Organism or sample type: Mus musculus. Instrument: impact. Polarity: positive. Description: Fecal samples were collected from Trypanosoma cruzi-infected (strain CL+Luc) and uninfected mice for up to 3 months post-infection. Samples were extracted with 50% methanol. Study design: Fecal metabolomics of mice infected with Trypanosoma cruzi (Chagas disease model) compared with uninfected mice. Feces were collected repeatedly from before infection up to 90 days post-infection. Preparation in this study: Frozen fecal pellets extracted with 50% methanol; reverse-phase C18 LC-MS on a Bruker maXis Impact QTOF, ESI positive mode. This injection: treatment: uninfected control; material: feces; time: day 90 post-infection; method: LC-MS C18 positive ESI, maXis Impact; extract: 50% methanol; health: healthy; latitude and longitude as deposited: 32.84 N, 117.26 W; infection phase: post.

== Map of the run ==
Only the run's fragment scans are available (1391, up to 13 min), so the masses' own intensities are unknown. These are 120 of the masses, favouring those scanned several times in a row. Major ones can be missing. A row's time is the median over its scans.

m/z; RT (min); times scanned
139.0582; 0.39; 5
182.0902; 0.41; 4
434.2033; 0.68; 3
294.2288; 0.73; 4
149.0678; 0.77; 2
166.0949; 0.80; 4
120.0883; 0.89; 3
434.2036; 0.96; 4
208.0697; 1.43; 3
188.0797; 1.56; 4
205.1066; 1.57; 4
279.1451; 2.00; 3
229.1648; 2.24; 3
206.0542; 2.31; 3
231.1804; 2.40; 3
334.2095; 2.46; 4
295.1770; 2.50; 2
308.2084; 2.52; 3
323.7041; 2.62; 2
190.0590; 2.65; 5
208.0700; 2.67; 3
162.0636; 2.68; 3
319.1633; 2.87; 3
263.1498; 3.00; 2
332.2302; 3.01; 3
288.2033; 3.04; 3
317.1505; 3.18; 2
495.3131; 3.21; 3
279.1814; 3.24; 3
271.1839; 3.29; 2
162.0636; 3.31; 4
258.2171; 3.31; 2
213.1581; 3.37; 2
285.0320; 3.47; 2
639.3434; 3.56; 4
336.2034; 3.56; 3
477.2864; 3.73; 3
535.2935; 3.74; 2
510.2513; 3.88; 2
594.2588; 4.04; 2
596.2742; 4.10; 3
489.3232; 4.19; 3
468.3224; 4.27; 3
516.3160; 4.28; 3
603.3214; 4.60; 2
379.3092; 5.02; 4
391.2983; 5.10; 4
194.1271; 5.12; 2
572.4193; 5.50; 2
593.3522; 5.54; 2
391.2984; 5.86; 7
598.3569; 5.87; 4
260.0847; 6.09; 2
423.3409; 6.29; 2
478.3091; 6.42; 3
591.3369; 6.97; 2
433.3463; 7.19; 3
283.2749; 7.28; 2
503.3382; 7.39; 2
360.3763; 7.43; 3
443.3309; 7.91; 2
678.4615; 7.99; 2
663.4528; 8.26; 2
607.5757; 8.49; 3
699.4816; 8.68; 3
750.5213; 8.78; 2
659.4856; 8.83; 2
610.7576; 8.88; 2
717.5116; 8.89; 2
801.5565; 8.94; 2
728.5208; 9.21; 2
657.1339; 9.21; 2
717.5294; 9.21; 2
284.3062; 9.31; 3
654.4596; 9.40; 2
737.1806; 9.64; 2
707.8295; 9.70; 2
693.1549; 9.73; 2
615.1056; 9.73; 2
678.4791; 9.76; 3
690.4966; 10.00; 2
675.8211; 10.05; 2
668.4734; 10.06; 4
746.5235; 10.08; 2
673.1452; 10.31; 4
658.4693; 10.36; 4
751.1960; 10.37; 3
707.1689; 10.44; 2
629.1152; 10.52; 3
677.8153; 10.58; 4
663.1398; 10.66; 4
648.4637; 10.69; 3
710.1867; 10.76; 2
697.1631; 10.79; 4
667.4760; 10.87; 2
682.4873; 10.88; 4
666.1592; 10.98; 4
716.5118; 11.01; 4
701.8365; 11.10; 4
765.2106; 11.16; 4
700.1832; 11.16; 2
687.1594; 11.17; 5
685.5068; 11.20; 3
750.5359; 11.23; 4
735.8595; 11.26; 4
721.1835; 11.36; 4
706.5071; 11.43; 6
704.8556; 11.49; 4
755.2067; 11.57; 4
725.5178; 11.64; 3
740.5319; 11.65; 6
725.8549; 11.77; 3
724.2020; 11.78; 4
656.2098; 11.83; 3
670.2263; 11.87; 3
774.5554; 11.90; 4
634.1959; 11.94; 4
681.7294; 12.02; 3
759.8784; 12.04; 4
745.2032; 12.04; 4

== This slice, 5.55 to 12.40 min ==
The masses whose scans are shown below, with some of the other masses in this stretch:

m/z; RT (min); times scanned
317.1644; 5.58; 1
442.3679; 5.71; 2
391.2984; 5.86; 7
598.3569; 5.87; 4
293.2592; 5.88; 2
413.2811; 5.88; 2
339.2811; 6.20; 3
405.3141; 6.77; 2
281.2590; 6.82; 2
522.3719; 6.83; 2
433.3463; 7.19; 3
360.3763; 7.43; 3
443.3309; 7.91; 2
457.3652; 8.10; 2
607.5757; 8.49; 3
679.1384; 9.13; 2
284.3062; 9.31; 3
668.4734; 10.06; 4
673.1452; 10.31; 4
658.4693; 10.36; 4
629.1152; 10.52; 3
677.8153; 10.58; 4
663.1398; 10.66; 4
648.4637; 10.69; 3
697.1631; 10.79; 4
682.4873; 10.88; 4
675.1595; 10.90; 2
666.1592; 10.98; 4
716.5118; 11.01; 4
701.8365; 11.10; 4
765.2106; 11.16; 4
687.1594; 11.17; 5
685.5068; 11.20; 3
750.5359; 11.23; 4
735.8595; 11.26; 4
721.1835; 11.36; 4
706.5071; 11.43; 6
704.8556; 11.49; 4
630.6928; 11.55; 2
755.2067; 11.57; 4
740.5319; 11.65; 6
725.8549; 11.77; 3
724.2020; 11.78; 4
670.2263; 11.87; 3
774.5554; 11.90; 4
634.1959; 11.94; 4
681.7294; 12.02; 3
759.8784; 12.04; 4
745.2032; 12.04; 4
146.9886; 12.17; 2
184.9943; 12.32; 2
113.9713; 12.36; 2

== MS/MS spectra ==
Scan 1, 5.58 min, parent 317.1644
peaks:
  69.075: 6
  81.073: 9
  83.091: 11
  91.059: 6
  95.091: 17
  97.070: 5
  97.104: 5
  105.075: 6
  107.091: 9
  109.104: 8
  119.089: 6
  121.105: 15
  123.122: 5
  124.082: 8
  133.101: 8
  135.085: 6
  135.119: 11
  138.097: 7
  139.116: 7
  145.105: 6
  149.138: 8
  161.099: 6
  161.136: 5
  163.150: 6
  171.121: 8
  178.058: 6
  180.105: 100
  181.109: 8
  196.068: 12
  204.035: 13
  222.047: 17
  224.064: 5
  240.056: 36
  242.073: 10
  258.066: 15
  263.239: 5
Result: No confident formula. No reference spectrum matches.

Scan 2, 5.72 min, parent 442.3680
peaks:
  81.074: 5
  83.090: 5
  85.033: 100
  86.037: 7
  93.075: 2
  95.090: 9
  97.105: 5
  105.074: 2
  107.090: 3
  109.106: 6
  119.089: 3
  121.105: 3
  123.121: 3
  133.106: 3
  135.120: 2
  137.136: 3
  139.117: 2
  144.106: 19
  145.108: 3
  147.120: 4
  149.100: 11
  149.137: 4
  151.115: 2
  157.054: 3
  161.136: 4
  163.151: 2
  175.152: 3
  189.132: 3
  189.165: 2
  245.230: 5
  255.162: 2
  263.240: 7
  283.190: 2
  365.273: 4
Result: Tentative composition C29H48NO2+. This ion alone may not settle the call.

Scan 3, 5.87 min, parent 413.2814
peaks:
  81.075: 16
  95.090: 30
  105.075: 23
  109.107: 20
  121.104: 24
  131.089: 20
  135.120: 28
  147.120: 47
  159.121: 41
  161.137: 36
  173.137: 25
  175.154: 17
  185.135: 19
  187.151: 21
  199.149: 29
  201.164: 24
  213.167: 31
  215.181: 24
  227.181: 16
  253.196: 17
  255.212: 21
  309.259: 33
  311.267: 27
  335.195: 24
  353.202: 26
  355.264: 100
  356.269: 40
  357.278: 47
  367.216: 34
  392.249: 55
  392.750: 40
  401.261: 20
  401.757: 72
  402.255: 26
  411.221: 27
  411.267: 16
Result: Tentative composition C25H37N2O3+.

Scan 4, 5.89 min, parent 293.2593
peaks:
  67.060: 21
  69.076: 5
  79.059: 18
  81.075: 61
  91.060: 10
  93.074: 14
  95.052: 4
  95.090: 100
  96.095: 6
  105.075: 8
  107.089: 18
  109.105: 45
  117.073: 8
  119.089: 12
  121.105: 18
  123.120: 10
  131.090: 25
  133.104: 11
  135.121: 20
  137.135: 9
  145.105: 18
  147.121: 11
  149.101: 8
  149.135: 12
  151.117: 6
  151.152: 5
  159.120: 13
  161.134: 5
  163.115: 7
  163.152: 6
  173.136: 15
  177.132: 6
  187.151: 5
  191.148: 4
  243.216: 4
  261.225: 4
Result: No confident formula. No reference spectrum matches.

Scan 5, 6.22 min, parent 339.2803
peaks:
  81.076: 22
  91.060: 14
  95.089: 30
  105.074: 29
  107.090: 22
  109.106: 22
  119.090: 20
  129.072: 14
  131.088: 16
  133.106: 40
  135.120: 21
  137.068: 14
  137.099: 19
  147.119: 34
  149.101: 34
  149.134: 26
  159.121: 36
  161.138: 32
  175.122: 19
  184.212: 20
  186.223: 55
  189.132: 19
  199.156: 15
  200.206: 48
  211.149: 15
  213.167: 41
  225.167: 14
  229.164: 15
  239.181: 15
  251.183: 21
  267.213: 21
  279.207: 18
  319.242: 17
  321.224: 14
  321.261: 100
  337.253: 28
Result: No confident formula. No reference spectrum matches.

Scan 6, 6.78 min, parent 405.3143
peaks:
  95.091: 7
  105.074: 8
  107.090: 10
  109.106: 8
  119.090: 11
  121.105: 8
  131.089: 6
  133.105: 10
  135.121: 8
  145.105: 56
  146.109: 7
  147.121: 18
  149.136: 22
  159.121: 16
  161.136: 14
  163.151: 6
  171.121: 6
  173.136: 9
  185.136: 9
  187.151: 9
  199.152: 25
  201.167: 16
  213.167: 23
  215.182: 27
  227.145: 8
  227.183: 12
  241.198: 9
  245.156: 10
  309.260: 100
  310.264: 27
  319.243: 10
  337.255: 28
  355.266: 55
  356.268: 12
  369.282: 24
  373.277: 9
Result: Tentative composition C27H42NaO+. This ion alone may not settle the call. Much of the strong signal is not assigned to this ion.

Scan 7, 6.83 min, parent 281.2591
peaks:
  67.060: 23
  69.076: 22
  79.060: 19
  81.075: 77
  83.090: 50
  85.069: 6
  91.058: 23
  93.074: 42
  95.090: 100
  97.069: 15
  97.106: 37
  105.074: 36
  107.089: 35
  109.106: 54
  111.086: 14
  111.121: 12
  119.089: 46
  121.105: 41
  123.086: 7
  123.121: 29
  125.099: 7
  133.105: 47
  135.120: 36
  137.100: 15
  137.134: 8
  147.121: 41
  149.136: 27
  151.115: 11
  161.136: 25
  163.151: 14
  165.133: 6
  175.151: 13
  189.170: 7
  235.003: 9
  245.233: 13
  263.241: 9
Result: No confident formula. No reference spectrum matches.

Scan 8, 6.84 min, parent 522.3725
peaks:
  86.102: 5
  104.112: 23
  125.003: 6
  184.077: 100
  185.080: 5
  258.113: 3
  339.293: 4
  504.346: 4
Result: Ranked ion formulas (unconfirmed): C29H52N3O3S+ 0.14. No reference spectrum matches.

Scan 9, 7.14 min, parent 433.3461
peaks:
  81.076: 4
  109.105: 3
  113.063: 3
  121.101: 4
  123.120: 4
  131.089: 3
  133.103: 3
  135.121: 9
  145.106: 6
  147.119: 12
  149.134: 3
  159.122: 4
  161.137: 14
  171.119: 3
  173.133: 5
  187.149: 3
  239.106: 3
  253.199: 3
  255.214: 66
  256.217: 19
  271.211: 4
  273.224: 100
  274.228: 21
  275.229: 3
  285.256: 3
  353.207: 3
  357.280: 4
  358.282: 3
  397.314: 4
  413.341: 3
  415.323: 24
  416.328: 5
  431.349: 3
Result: Ranked ion formulas (unconfirmed): C26H45N2O3+ 0.09. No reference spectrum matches.

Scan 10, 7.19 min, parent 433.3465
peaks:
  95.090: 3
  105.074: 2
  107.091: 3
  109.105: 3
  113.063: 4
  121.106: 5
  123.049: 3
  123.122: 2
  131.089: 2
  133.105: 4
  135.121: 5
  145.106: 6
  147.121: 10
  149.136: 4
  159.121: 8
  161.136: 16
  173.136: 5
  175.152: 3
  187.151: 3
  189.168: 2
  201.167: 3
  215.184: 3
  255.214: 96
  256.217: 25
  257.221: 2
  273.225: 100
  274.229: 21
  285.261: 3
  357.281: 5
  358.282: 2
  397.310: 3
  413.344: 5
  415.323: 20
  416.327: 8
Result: Ranked ion formulas (unconfirmed): C26H45N2O3+ 0.10. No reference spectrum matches.

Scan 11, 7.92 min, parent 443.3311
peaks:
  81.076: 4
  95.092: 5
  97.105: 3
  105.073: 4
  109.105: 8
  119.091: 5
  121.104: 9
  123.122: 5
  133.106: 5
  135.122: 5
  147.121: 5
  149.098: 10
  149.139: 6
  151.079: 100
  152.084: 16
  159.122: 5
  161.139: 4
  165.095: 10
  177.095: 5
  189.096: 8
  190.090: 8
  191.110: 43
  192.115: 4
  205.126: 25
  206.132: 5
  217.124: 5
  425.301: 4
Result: Ranked ion formulas (unconfirmed): C24H47N2O3S+ 0.21. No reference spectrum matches.

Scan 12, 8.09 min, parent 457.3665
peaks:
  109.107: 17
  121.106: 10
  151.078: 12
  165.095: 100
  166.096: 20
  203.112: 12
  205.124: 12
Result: Tentative composition C30H49O3+. This scan alone may not settle the call.

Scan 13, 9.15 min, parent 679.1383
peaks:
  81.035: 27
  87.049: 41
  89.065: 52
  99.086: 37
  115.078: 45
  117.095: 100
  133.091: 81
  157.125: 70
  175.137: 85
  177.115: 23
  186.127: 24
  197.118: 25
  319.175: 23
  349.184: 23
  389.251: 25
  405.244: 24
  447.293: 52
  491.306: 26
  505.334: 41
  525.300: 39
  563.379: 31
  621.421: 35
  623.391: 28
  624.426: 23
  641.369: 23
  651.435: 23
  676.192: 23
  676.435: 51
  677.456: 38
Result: No confident formula. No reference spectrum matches.

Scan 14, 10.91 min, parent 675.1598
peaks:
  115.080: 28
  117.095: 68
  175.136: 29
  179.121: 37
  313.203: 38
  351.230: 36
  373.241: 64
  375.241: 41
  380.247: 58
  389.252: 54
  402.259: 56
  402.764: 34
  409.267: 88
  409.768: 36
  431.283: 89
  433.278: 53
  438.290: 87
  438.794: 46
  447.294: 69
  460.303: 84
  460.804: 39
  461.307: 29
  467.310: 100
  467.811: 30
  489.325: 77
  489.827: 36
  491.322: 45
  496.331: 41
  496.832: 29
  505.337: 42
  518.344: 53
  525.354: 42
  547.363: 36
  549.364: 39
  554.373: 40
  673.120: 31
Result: No confident formula. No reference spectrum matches.

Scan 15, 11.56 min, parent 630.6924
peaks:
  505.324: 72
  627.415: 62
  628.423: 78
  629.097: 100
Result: Reads as inorganic or metal-containing ion. This scan alone may not settle the call.

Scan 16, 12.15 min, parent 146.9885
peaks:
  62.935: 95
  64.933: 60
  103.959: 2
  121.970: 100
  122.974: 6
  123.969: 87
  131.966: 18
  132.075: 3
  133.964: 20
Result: Reads as inorganic or metal-containing ion.

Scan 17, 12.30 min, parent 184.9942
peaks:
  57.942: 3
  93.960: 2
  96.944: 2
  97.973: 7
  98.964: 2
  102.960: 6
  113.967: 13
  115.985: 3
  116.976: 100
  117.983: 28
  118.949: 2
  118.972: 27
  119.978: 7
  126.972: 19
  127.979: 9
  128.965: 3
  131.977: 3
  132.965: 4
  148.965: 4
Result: Reads as inorganic or metal-containing ion.

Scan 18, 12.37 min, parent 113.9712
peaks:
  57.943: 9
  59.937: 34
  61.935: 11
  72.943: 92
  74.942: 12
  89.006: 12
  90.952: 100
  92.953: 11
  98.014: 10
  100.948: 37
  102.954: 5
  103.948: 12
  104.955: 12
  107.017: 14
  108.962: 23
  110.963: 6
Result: Reads as inorganic or metal-containing ion.

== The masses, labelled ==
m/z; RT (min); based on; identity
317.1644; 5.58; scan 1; unlabelled
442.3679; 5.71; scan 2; tentatively C29H48NO2+
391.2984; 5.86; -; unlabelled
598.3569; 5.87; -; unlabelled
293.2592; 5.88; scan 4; unlabelled
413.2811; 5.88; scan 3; tentatively C25H37N2O3+
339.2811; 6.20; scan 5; unlabelled
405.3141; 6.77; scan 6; tentatively C27H42NaO+ (the spectrum may be mixed)
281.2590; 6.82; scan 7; unlabelled
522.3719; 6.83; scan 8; unlabelled
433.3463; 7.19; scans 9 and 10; unlabelled
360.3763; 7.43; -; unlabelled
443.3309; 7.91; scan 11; unlabelled
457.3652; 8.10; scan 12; tentatively C30H49O3+
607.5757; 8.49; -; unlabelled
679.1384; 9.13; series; likely an ethoxylated polymer, in a series 44.026 Da apart in neutral mass
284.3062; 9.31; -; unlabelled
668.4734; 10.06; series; likely an ethoxylated polymer, in a series 44.026 Da apart in neutral mass
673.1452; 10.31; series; likely an ethoxylated polymer, in a series 44.026 Da apart in neutral mass
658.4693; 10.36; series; likely an ethoxylated polymer, in a series 44.026 Da apart in neutral mass
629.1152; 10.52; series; likely an ethoxylated polymer, in a series 44.026 Da apart in neutral mass
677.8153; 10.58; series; likely an ethoxylated polymer, in a series 44.026 Da apart in neutral mass
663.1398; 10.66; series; likely an ethoxylated polymer, in a series 44.026 Da apart in neutral mass
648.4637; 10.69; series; likely an ethoxylated polymer, in a series 44.026 Da apart in neutral mass
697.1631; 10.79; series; likely an ethoxylated polymer, in a series 44.026 Da apart in neutral mass
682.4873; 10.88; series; likely an ethoxylated polymer, in a series 44.026 Da apart in neutral mass
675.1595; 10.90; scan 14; unlabelled
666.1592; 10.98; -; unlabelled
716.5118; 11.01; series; likely an ethoxylated polymer, in a series 44.026 Da apart in neutral mass
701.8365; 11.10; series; likely an ethoxylated polymer, in a series 44.026 Da apart in neutral mass
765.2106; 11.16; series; likely an ethoxylated polymer, in a series 44.026 Da apart in neutral mass
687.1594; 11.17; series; likely an ethoxylated polymer, in a series 44.026 Da apart in neutral mass
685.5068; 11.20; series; likely an ethoxylated polymer, in a series 44.026 Da apart in neutral mass
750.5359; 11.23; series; likely an ethoxylated polymer, in a series 44.026 Da apart in neutral mass
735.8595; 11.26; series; likely an ethoxylated polymer, in a series 44.026 Da apart in neutral mass
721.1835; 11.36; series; likely an ethoxylated polymer, in a series 44.026 Da apart in neutral mass
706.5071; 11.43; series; likely an ethoxylated polymer, in a series 44.026 Da apart in neutral mass
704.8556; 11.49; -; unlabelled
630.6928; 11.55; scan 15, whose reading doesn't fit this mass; unlabelled
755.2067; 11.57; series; likely an ethoxylated polymer, in a series 44.026 Da apart in neutral mass
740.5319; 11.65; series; likely an ethoxylated polymer, in a series 44.026 Da apart in neutral mass
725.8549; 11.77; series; likely an ethoxylated polymer, in a series 44.026 Da apart in neutral mass
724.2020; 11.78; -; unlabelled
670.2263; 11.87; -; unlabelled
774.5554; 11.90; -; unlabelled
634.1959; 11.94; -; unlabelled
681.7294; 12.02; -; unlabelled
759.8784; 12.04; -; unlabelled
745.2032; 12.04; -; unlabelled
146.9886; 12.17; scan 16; probably an inorganic or metal-containing ion
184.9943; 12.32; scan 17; probably an inorganic or metal-containing ion
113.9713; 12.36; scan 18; probably an inorganic or metal-containing ion